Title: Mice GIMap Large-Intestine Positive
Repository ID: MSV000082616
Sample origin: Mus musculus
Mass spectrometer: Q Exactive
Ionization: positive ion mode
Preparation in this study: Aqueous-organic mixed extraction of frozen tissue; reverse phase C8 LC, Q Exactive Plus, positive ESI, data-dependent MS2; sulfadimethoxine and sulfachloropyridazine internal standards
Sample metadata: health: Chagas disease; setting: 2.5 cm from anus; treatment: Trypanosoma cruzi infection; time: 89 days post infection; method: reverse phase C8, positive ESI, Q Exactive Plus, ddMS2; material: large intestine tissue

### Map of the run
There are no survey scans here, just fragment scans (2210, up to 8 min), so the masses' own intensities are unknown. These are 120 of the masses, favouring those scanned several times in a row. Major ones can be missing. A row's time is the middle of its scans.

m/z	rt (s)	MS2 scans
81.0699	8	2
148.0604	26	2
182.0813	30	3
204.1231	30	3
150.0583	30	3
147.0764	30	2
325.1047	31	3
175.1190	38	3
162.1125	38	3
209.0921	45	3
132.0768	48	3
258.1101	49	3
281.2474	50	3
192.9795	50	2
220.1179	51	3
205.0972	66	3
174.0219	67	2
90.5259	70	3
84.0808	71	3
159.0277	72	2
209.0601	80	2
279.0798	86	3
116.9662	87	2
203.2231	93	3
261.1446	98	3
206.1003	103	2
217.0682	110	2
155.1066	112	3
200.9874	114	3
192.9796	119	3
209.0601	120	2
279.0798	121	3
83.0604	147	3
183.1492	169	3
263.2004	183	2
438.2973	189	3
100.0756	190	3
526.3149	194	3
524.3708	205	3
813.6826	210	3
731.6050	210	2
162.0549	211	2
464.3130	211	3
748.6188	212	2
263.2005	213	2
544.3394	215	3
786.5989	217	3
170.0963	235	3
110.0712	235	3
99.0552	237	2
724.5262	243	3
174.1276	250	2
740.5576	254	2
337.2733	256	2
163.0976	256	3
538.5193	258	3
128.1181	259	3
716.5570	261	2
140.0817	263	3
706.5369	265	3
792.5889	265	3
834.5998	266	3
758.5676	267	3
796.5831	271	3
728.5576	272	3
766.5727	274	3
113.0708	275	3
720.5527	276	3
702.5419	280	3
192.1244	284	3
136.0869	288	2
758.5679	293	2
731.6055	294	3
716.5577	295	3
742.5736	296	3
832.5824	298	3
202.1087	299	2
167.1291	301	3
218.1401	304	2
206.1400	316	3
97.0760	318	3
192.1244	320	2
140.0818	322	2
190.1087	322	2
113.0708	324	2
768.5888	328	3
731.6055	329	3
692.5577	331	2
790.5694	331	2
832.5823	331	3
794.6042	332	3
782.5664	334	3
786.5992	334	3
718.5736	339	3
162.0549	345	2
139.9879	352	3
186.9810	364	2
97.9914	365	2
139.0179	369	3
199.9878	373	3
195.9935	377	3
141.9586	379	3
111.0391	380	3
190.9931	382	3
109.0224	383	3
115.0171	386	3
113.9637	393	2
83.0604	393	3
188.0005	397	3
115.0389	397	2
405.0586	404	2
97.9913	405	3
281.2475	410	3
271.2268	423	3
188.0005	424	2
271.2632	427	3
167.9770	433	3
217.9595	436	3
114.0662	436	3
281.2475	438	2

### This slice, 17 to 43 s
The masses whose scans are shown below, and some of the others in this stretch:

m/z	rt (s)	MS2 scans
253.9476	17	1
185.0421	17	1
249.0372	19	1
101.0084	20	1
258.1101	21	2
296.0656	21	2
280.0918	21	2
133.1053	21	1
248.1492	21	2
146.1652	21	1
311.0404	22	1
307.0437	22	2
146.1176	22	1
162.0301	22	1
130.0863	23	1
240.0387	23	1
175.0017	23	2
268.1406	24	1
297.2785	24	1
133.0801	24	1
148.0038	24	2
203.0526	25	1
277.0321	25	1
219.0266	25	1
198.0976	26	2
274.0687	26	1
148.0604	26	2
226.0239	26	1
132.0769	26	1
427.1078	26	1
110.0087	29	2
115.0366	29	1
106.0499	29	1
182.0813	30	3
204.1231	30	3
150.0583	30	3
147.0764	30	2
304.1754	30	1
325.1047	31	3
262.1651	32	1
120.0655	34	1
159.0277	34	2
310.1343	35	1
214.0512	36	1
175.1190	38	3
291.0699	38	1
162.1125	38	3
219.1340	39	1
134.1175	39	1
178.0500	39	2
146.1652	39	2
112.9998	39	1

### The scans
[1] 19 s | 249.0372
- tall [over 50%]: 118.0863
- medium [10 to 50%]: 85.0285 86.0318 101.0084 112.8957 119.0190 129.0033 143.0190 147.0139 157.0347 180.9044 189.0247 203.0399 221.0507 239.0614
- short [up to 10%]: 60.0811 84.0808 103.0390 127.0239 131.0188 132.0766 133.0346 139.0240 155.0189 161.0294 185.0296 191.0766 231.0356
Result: Fragments with one fitting formula: 103.0390 C4H7O3+, 85.0285 C4H5O2+. Possible markers: 85.0285 (the acylcarnitine marker). Formula: undetermined. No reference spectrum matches.

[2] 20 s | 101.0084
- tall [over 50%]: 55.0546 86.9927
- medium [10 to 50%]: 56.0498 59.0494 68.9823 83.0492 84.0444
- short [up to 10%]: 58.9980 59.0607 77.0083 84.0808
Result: Probably not a sample metabolite as such: magnesium adduct ion, MgC2H5O3+. (p = 0.97)

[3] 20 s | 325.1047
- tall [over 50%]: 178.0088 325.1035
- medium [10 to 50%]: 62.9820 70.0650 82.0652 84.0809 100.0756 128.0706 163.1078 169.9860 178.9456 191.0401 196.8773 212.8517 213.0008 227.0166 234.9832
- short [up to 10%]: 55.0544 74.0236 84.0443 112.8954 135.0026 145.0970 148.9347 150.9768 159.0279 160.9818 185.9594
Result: Fragments with one fitting formula: 163.1078 C6H15N2O3+, 145.0970 C6H13N2O2+, 128.0706 C6H10NO2+, 100.0756 C5H10NO+, 84.0809 C5H10N+, 84.0443 C4H6NO+, 82.0652 C5H8N+, 74.0236 C2H4NO2+, 70.0650 C4H8N+, 55.0544 C4H7+. Possible markers: 84.0809 (lysine or pipecolate immonium), 70.0650 (proline immonium). Formula: undetermined. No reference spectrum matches.

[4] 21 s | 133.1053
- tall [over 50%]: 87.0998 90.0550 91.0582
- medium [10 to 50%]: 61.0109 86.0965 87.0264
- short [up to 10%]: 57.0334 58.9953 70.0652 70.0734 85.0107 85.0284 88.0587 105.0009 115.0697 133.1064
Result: Composition C6H14NO2+; not identified further. The selected precursor is its M+1 isotope peak.

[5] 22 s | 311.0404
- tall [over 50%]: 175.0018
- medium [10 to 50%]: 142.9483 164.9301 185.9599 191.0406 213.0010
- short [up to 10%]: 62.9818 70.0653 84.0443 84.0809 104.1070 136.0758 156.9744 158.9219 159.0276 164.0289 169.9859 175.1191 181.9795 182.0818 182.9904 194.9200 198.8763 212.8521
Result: Fragments with one fitting formula: 84.0809 C5H10N+, 70.0653 C4H8N+. Formula: undetermined. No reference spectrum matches.

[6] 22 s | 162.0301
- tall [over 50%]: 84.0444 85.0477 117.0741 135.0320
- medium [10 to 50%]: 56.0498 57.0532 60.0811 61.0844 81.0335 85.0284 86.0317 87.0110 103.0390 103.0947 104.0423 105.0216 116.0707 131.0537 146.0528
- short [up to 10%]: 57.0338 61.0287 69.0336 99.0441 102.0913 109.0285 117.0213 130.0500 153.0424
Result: Fragments with one fitting formula: 85.0284 C4H5O2+, 84.0444 C4H6NO+, 81.0335 C5H5O+, 69.0336 C4H5O+, 57.0338 C3H5O+, 56.0498 C3H6N+. Possible markers: 85.0284 (the acylcarnitine marker), 84.0444 (glutamate or glutamine fragment). Formula: undetermined. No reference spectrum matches.

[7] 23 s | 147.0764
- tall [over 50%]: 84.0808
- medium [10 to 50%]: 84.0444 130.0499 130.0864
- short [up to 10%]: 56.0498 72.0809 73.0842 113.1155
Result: Composition C5H11N2O3+; not identified further.

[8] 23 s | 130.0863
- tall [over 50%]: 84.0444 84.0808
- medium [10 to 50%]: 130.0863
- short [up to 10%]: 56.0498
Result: [M+H]+ of C6H11NO2; best candidate, uncertain: Pipecolic acid, O=C(O)C1CCCCN1. (p = 0.70). Likely class: Carboxylic acids and derivatives.
Structure candidates for C6H11NO2 [M+H]+, most likely first:
Pipecolic acid, O=C(O)C1CCCCN1, p=0.70
none of these, p=0.30
Peak formulas, by exact mass:
m/z 56.0498 C3H6N+ (C3H6O2 lost)
m/z 84.0444 C4H6NO+ (C2H6O lost)
m/z 84.0808 C5H10N+ (CH2O2 lost)
m/z 130.0863 precursor

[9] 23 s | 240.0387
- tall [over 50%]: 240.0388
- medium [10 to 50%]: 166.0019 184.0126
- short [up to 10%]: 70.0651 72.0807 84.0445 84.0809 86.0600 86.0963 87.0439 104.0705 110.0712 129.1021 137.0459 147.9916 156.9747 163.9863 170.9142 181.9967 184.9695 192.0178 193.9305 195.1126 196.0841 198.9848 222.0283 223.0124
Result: Fragments with one fitting formula: 104.0705 C4H10NO2+, 84.0445 C4H6NO+. Formula: undetermined. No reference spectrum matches.

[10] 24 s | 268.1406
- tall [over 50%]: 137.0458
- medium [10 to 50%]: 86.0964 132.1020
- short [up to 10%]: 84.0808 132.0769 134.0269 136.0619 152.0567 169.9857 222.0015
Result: Ion C11H18N5O3+, likely [M+H]+ of C11H17N5O3; structure open. (p = 0.90). Likely class: Carboxylic acids and derivatives.
Peak formulas, by exact mass:
m/z 86.0964 C5H12N+
m/z 132.1020 C6H14NO2+
m/z 136.0619 C5H6N5+
m/z 137.0458 C5H5N4O+

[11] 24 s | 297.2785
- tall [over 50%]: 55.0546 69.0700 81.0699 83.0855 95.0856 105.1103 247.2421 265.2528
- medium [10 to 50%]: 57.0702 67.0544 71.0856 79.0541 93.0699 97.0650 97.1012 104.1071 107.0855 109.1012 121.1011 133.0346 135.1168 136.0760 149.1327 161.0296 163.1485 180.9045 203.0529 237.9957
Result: Neutral losses: CH4O to 265.2528. Fragments with one fitting formula: 109.1012 C8H13+, 97.1012 C7H13+, 97.0650 C6H9O+, 95.0856 C7H11+, 93.0699 C7H9+, 83.0855 C6H11+, 81.0699 C6H9+, 79.0541 C6H7+, 71.0856 C5H11+, 69.0700 C5H9+, 67.0544 C5H7+, 57.0702 C4H9+, 55.0546 C4H7+. Formula: undetermined. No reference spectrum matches.

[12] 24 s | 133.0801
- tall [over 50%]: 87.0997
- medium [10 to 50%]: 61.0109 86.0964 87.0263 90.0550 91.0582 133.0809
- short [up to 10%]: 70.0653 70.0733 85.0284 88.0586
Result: Composition C4H10N3O2+; not identified further. The selected precursor is its M+1 isotope peak.

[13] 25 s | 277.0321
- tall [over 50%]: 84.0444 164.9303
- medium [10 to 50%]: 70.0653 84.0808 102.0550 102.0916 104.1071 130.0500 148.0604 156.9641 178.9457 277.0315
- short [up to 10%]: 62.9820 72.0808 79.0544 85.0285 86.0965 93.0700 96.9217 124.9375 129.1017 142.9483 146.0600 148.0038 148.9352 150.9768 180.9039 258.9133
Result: Reads as inorganic or metal-containing ion. A better scan would help confirm this. (p = 0.78)

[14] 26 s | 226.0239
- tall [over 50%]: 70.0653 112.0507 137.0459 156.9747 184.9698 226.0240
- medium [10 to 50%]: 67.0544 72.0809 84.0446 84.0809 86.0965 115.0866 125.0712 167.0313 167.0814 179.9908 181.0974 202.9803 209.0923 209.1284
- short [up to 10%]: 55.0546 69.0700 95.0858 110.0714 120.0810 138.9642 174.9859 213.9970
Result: Fragments with one fitting formula: 137.0459 C5H5N4O+, 112.0507 C4H6N3O+. Formula: undetermined. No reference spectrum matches.

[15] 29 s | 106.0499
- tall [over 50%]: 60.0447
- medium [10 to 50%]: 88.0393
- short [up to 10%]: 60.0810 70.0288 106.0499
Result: [M+H]+ of C3H7NO3, probably SERINE, NC(CO)C(=O)O. (p = 0.72). Likely class: Carboxylic acids and derivatives.
Structure candidates for C3H7NO3 [M+H]+, most likely first:
SERINE, NC(CO)C(=O)O, p=0.72
none of these, p=0.28
Peak formulas, by exact mass:
m/z 60.0447 C2H6NO+ (CH2O2 lost)
m/z 88.0393 C3H6NO2+ (H2O lost)
m/z 106.0499 precursor

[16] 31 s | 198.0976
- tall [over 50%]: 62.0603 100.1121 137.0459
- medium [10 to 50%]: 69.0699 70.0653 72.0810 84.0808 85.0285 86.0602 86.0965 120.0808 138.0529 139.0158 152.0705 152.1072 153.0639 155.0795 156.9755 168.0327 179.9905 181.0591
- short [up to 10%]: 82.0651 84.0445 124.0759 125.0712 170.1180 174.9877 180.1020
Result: Fragments with one fitting formula: 137.0459 C5H5N4O+, 125.0712 C6H9N2O+, 62.0603 C2H8NO+. Formula: undetermined. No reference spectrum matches.

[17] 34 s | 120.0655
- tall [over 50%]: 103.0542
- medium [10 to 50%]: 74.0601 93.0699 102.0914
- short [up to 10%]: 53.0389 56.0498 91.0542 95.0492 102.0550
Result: Ion C4H10NO3+, likely [M+H]+ of C4H9NO3; structure open.

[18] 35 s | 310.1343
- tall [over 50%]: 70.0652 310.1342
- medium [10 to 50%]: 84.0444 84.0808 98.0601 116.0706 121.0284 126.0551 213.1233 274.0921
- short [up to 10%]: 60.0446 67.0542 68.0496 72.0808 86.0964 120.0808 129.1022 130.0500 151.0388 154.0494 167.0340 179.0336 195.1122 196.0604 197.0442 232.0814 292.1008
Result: Fragments with one fitting formula: 98.0601 C5H8NO+, 86.0964 C5H12N+, 84.0808 C5H10N+, 84.0444 C4H6NO+, 70.0652 C4H8N+. Possible markers: 70.0652 (proline immonium). Formula: undetermined. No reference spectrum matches.

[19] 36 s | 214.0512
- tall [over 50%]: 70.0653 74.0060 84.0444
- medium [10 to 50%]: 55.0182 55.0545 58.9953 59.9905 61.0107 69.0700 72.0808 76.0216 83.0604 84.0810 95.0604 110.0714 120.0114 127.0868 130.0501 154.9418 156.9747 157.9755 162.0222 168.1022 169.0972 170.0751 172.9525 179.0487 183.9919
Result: Fragments with one fitting formula: 55.0182 C3H3O+. Formula: undetermined. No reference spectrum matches.

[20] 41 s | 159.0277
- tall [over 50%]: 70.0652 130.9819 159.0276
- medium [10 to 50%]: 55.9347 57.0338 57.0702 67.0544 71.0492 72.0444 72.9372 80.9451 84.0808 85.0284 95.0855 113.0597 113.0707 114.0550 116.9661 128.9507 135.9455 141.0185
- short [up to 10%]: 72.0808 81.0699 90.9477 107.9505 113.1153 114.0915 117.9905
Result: Neutral losses: C2H2O3 to 85.0284. Fragments with one fitting formula: 141.0185 C6H5O4+, 85.0284 C4H5O2+, 71.0492 C4H7O+, 57.0338 C3H5O+. Formula: undetermined. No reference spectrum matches.

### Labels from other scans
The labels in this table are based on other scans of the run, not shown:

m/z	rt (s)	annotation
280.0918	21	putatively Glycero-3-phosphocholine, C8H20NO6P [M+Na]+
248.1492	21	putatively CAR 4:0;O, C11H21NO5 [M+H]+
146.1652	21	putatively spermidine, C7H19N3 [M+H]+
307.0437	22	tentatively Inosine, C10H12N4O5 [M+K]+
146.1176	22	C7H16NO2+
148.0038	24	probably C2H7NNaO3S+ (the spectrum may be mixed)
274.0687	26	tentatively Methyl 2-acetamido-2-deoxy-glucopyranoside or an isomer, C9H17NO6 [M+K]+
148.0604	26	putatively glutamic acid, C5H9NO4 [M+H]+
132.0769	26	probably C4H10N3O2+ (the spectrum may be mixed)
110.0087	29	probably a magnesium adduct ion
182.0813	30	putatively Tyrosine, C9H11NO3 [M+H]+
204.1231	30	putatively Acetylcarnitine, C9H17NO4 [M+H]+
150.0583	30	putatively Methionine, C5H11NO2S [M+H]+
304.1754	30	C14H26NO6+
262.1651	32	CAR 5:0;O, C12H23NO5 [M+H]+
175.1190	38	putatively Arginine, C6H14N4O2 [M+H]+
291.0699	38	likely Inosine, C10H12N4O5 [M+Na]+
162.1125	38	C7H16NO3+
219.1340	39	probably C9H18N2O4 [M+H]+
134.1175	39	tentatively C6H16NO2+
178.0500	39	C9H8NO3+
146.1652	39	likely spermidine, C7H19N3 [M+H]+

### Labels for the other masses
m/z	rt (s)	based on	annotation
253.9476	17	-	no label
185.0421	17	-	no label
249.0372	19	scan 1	no label
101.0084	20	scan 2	probably a magnesium adduct ion
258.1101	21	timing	probably [M+H]+ of the molecule that gives 280.0918 (putatively Glycero-3-phosphocholine)
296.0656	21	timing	probably [M+K]+ of the molecule that gives 280.0918 (putatively Glycero-3-phosphocholine)
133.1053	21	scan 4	perhaps an isotope peak of C6H14NO2+
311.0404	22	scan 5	no label
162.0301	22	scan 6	no label
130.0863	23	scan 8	tentatively Pipecolic acid, C6H11NO2 [M+H]+
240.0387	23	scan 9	no label
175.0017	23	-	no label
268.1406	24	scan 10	probably C11H17N5O3 [M+H]+
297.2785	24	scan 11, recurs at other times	no label (perhaps background, or a peak's tail)
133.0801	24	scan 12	perhaps an isotope peak of C4H10N3O2+
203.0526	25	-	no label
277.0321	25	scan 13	probably an inorganic or metal-containing ion
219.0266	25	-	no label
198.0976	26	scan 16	no label
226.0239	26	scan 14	no label
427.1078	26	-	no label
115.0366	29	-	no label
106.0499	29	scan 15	likely SERINE, C3H7NO3 [M+H]+
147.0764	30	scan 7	probably C5H11N2O3+
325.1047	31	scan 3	no label
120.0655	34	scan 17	probably C4H9NO3 [M+H]+
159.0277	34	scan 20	no label
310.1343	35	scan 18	no label
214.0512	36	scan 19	no label
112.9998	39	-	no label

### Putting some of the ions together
- At 21 s, 3 masses probably come from one molecule, putatively Glycero-3-phosphocholine (C8H20NO6P): 280.0918 [M+Na]+, 258.1101 [M+H]+ and 296.0656 [M+K]+.